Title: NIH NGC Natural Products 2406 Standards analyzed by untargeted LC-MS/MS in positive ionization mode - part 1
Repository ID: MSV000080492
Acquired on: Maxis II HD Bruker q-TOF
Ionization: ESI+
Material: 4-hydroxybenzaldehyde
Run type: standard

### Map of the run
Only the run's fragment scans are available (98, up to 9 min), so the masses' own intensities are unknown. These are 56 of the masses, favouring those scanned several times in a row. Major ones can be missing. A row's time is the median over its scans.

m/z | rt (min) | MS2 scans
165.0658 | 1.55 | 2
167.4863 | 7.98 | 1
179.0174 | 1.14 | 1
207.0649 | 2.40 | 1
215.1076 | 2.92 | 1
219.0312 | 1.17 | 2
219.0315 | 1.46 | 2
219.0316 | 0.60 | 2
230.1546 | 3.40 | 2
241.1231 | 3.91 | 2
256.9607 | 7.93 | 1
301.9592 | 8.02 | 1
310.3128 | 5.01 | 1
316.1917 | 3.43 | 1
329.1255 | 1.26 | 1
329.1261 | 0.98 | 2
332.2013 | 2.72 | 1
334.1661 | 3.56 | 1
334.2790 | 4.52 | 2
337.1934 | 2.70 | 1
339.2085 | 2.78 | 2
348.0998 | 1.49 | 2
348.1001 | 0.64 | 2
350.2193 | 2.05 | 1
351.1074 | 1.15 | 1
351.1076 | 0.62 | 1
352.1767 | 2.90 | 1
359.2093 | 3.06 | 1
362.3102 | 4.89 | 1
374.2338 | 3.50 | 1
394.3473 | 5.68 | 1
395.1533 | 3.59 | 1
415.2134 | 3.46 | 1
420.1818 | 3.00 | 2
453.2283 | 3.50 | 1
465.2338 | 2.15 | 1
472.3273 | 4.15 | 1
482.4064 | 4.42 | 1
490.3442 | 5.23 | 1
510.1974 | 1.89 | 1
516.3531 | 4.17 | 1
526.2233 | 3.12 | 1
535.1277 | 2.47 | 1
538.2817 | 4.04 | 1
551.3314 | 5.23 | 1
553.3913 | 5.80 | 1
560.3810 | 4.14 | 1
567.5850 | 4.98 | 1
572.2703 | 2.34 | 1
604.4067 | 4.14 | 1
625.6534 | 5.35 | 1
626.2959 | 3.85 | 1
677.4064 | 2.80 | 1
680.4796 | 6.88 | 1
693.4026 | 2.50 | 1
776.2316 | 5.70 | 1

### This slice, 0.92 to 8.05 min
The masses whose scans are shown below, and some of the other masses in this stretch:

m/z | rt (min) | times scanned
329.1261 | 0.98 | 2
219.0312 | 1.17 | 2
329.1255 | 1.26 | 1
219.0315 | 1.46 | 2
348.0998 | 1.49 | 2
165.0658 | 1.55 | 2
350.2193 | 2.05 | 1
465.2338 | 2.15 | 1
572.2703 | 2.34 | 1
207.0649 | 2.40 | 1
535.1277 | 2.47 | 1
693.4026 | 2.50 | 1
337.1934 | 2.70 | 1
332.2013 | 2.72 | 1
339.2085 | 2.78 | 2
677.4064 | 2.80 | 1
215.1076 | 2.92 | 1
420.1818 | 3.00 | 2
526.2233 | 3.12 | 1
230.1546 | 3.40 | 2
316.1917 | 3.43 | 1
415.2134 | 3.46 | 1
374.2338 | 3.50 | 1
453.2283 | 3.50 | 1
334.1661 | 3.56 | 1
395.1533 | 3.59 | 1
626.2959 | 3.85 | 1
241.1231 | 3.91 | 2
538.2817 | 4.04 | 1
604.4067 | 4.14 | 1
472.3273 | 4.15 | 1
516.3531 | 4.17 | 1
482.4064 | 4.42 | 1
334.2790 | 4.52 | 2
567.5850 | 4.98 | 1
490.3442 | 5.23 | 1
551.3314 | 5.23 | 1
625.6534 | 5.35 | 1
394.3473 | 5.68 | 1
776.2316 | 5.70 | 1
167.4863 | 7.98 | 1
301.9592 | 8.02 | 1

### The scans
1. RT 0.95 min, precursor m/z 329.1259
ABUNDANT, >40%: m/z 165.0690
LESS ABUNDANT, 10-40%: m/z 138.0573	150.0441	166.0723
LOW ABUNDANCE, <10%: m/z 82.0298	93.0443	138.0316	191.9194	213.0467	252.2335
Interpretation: Ion formula probably C16H17N4O4+. Confidence 0.51.
Peaks: 82.0298 = C4H4NO+; 93.0443 = C5H5N2+; 165.0690 = C13H9+

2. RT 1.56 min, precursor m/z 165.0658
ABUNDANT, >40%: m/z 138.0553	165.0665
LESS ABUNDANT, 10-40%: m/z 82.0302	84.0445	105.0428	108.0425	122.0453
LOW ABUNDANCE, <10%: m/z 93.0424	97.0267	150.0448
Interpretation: C8H9N2O2+; most likely C8H8N2O2 as [M+H]+. No structure assigned. Confidence 0.81.
Structure candidates for C8H8N2O2 [M+H]+, most likely first: 0.25 ricinine, COc1ccn(C)c(=O)c1C#N; 0.75 something else
Peaks: 82.0302 = C4H4NO+; 84.0445 = C4H6NO+; 97.0267 = C5H5O2+; 108.0425 = C6H6NO+; 138.0553 = C7H8NO2+; 165.0665 = precursor

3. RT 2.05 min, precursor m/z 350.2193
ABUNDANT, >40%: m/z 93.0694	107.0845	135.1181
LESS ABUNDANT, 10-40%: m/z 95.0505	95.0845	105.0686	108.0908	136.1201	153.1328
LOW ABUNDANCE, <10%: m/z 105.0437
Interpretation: C16H32NO7+; most likely C16H28O7 as [M+NH4]+. No structure assigned. Confidence 0.95.
Structure candidates for C16H28O7 [M+NH4]+, most likely first: 0.05 CC(C)C1(OC2OC(CO)C(O)C(O)C2O)CC=C(CO)CC1; 0.05 CC(C)=CCC(O)C(C)=CCOC1OC(CO)C(O)C(O)C1O; 0.90 something else
Peaks: 93.0694 = C7H9+; 95.0505 = C6H7O+; 95.0845 = C7H11+; 105.0686 = C8H9+; 107.0845 = C8H11+; 135.1181 = C10H15+

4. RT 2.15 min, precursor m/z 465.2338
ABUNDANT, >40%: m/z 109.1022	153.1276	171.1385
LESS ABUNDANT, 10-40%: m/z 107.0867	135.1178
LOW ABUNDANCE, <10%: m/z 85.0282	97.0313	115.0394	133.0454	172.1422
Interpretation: Ion formula probably C21H37O11+. Confidence 0.83.
Peaks: 85.0282 = C4H5O2+; 107.0867 = C8H11+; 109.1022 = C8H13+; 115.0394 = C5H7O3+; 135.1178 = C10H15+; 153.1276 = C10H17O+; 171.1385 = C10H19O2+

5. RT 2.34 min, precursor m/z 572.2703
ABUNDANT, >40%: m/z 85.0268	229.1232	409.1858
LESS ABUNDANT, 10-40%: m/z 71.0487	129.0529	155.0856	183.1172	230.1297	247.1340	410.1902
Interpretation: Ion formula probably C27H42NO12+. Confidence 0.58.
Peaks: 71.0487 = C4H7O+; 85.0268 = C4H5O2+; 129.0529 = C6H9O3+; 155.0856 = C12H11+; 183.1172 = C14H15+; 229.1232 = C15H17O2+; 247.1340 = C15H19O3+; 409.1858 = C21H29O8+

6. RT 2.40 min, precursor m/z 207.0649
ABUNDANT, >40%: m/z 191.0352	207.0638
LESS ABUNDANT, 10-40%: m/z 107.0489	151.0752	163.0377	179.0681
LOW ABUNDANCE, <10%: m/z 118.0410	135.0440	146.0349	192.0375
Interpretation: Tentatively Scoparone, COc1cc2ccc(=O)oc2cc1OC (C11H10O4, [M+H]+). Confidence 0.51.
Structure candidates for C11H10O4 [M+H]+, most likely first: 0.51 Scoparone, COc1cc2ccc(=O)oc2cc1OC; 0.49 something else
Peaks: 107.0489 = C7H7O+; 135.0440 = C8H7O2+; 151.0752 = C9H11O2+; 163.0377 = C9H7O3+; 191.0352 = C10H7O4+; 207.0638 = precursor

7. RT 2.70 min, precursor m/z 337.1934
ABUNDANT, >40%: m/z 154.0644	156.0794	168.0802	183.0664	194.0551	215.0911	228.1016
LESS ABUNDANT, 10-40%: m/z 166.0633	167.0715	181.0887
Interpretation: Ion formula probably C21H25N2O2+. Confidence 0.87.
Peaks: 154.0644 = C11H8N+; 156.0794 = C11H10N+; 166.0633 = C12H8N+; 168.0802 = C12H10N+; 228.1016 = C14H14NO2+

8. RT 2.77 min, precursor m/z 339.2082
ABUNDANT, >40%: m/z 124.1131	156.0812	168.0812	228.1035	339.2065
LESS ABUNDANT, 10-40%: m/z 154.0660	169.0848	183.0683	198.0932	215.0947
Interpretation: C21H27N2O2+; most likely C21H26N2O2 as [M+H]+. No structure assigned. Confidence 0.75.
Peaks: 124.1131 = C8H14N+; 154.0660 = C11H8N+; 156.0812 = C11H10N+; 168.0812 = C12H10N+; 198.0932 = C13H12NO+; 228.1035 = C14H14NO2+; 339.2065 = precursor

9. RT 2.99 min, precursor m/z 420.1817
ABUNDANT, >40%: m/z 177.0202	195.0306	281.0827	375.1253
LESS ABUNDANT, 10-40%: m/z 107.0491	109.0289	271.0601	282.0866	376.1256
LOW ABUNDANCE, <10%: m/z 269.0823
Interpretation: Ion formula probably C25H26NO5+. Confidence 0.70.
Peaks: 107.0491 = C7H7O+; 109.0289 = C6H5O2+; 195.0306 = C9H7O5+; 269.0823 = C16H13O4+; 271.0601 = C15H11O5+; 281.0827 = C17H13O4+; 375.1253 = C23H19O5+

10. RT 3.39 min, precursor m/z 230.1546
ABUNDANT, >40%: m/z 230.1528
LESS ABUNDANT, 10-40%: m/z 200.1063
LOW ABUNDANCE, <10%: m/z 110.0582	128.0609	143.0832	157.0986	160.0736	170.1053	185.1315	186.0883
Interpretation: Ion formula probably C15H20NO+.

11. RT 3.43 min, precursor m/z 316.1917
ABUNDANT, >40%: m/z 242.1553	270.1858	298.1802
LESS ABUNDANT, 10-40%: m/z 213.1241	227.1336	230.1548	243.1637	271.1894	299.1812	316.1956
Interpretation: C19H26NO3+; most likely C19H25NO3 as [M+H]+. No structure assigned. Confidence 0.90.
Structure candidates for C19H25NO3 [M+H]+, most likely first: 0.16 Mitiglinide, O=C(O)C(CC(=O)N1CC2CCCCC2C1)Cc1ccccc1; 0.84 something else
Peaks: 230.1548 = C15H20NO+; 242.1553 = C16H20NO+; 270.1858 = C18H24NO+; 298.1802 = C19H24NO2+

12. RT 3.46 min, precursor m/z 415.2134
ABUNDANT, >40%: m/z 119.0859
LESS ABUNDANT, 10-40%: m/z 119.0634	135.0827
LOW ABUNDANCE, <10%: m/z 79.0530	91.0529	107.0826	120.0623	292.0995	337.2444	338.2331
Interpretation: Ion formula probably C24H31O6+. This scan alone may not settle the call. Confidence 0.77.
Peaks: 79.0530 = C6H7+; 91.0529 = C7H7+; 119.0859 = C9H11+

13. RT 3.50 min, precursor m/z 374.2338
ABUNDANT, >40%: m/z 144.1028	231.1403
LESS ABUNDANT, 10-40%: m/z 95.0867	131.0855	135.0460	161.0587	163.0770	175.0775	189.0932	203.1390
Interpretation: Ion formula probably C22H32NO4+. Confidence 0.52.
Peaks: 95.0867 = C7H11+; 131.0855 = C10H11+; 135.0460 = C8H7O2+; 144.1028 = C7H14NO2+; 161.0587 = C10H9O2+; 163.0770 = C10H11O2+; 175.0775 = C11H11O2+; 189.0932 = C12H13O2+; 231.1403 = C15H19O2+

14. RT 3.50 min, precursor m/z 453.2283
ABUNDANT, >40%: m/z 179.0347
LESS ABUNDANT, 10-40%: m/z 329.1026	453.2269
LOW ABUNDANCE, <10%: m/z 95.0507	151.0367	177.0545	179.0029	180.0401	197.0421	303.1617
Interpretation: C27H33O6+; most likely C27H32O6 as [M+H]+. No structure assigned. Confidence 0.87.
Structure candidates for C27H32O6 [M+H]+, most likely first: 0.10 2'-methoxykurarinone, C=C(C)C(CC=C(C)C)Cc1c(O)cc(OC)c2c1OC(c1ccc(O)cc1OC)CC2=O; 0.90 something else
Peaks: 179.0347 = C9H7O4+; 303.1617 = C18H23O4+; 329.1026 = C18H17O6+; 453.2269 = precursor

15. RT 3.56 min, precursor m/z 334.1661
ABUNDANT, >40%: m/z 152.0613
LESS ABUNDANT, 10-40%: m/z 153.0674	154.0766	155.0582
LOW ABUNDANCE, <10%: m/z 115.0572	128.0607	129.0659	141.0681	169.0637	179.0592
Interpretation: C18H24NO5+; most likely C18H23NO5 as [M+H]+. No structure assigned. This scan alone may not settle the call. Confidence 0.78.
Peaks: 141.0681 = C11H9+; 169.0637 = C12H9O+

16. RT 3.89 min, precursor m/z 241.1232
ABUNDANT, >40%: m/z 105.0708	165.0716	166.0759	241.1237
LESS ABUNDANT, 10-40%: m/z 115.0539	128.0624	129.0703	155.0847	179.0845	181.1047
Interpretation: Composition C16H17O2+; not identified further. Confidence 0.98.
Peaks: 105.0708 = C8H9+; 115.0539 = C9H7+; 129.0703 = C10H9+; 155.0847 = C12H11+; 165.0716 = C13H9+; 179.0845 = C14H11+; 241.1237 = precursor

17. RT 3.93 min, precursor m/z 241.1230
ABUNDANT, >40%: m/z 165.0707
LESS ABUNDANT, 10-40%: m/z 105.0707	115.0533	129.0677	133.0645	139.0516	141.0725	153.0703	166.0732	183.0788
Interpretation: Composition C16H17O2+; not identified further. Confidence 0.92.
Peaks: 105.0707 = C8H9+; 115.0533 = C9H7+; 133.0645 = C9H9O+; 153.0703 = C12H9+; 165.0707 = C13H9+; 183.0788 = C13H11O+

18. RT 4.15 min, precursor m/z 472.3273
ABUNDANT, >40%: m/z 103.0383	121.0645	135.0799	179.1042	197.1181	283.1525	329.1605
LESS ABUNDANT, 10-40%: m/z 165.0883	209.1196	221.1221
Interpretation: Ion formula probably C25H46NO7+. Confidence 0.65.
Peaks: 103.0383 = C4H7O3+; 121.0645 = C8H9O+; 135.0799 = C9H11O+; 197.1181 = C11H17O3+; 283.1525 = C15H23O5+; 329.1605 = C16H25O7+

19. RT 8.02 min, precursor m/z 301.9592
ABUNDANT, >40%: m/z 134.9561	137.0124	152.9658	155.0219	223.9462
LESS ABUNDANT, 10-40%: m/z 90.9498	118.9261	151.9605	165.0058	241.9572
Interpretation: Likely inorganic or metal-containing ion. This scan alone may not settle the call. Confidence 0.75.

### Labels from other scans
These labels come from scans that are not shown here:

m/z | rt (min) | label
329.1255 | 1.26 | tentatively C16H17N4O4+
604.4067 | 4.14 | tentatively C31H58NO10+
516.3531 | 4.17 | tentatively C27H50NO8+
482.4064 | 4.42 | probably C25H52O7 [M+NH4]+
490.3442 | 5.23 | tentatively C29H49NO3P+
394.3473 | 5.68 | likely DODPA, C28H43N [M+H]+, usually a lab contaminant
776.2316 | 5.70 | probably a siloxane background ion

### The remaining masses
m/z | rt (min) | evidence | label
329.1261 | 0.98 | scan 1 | tentatively C16H17N4O4+
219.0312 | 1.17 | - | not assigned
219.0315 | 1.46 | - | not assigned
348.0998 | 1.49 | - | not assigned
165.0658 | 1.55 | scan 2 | probably C8H8N2O2 [M+H]+
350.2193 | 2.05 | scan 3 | probably C16H28O7 [M+NH4]+
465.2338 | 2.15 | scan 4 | tentatively C21H37O11+
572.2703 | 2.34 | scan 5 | tentatively C27H42NO12+
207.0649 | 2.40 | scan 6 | tentatively Scoparone, C11H10O4 [M+H]+
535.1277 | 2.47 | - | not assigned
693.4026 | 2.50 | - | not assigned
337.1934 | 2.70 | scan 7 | tentatively C21H25N2O2+
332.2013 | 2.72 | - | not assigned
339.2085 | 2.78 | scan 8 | probably C21H26N2O2 [M+H]+
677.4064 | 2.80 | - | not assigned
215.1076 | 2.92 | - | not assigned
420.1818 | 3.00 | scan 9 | tentatively C25H26NO5+
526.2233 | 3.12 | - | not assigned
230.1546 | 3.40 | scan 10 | tentatively C15H20NO+
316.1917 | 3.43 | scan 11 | probably C19H25NO3 [M+H]+
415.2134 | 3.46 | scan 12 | tentatively C24H31O6+
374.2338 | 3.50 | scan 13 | tentatively C22H32NO4+
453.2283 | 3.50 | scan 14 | probably C27H32O6 [M+H]+
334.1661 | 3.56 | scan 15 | probably C18H23NO5 [M+H]+
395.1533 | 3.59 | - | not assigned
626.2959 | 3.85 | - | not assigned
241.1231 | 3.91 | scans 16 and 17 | C16H17O2+
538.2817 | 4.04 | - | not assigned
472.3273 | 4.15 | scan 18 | tentatively C25H46NO7+
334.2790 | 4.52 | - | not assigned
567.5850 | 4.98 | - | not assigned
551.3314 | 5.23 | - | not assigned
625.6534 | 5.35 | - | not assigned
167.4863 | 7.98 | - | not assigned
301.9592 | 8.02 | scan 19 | probably an inorganic or metal-containing ion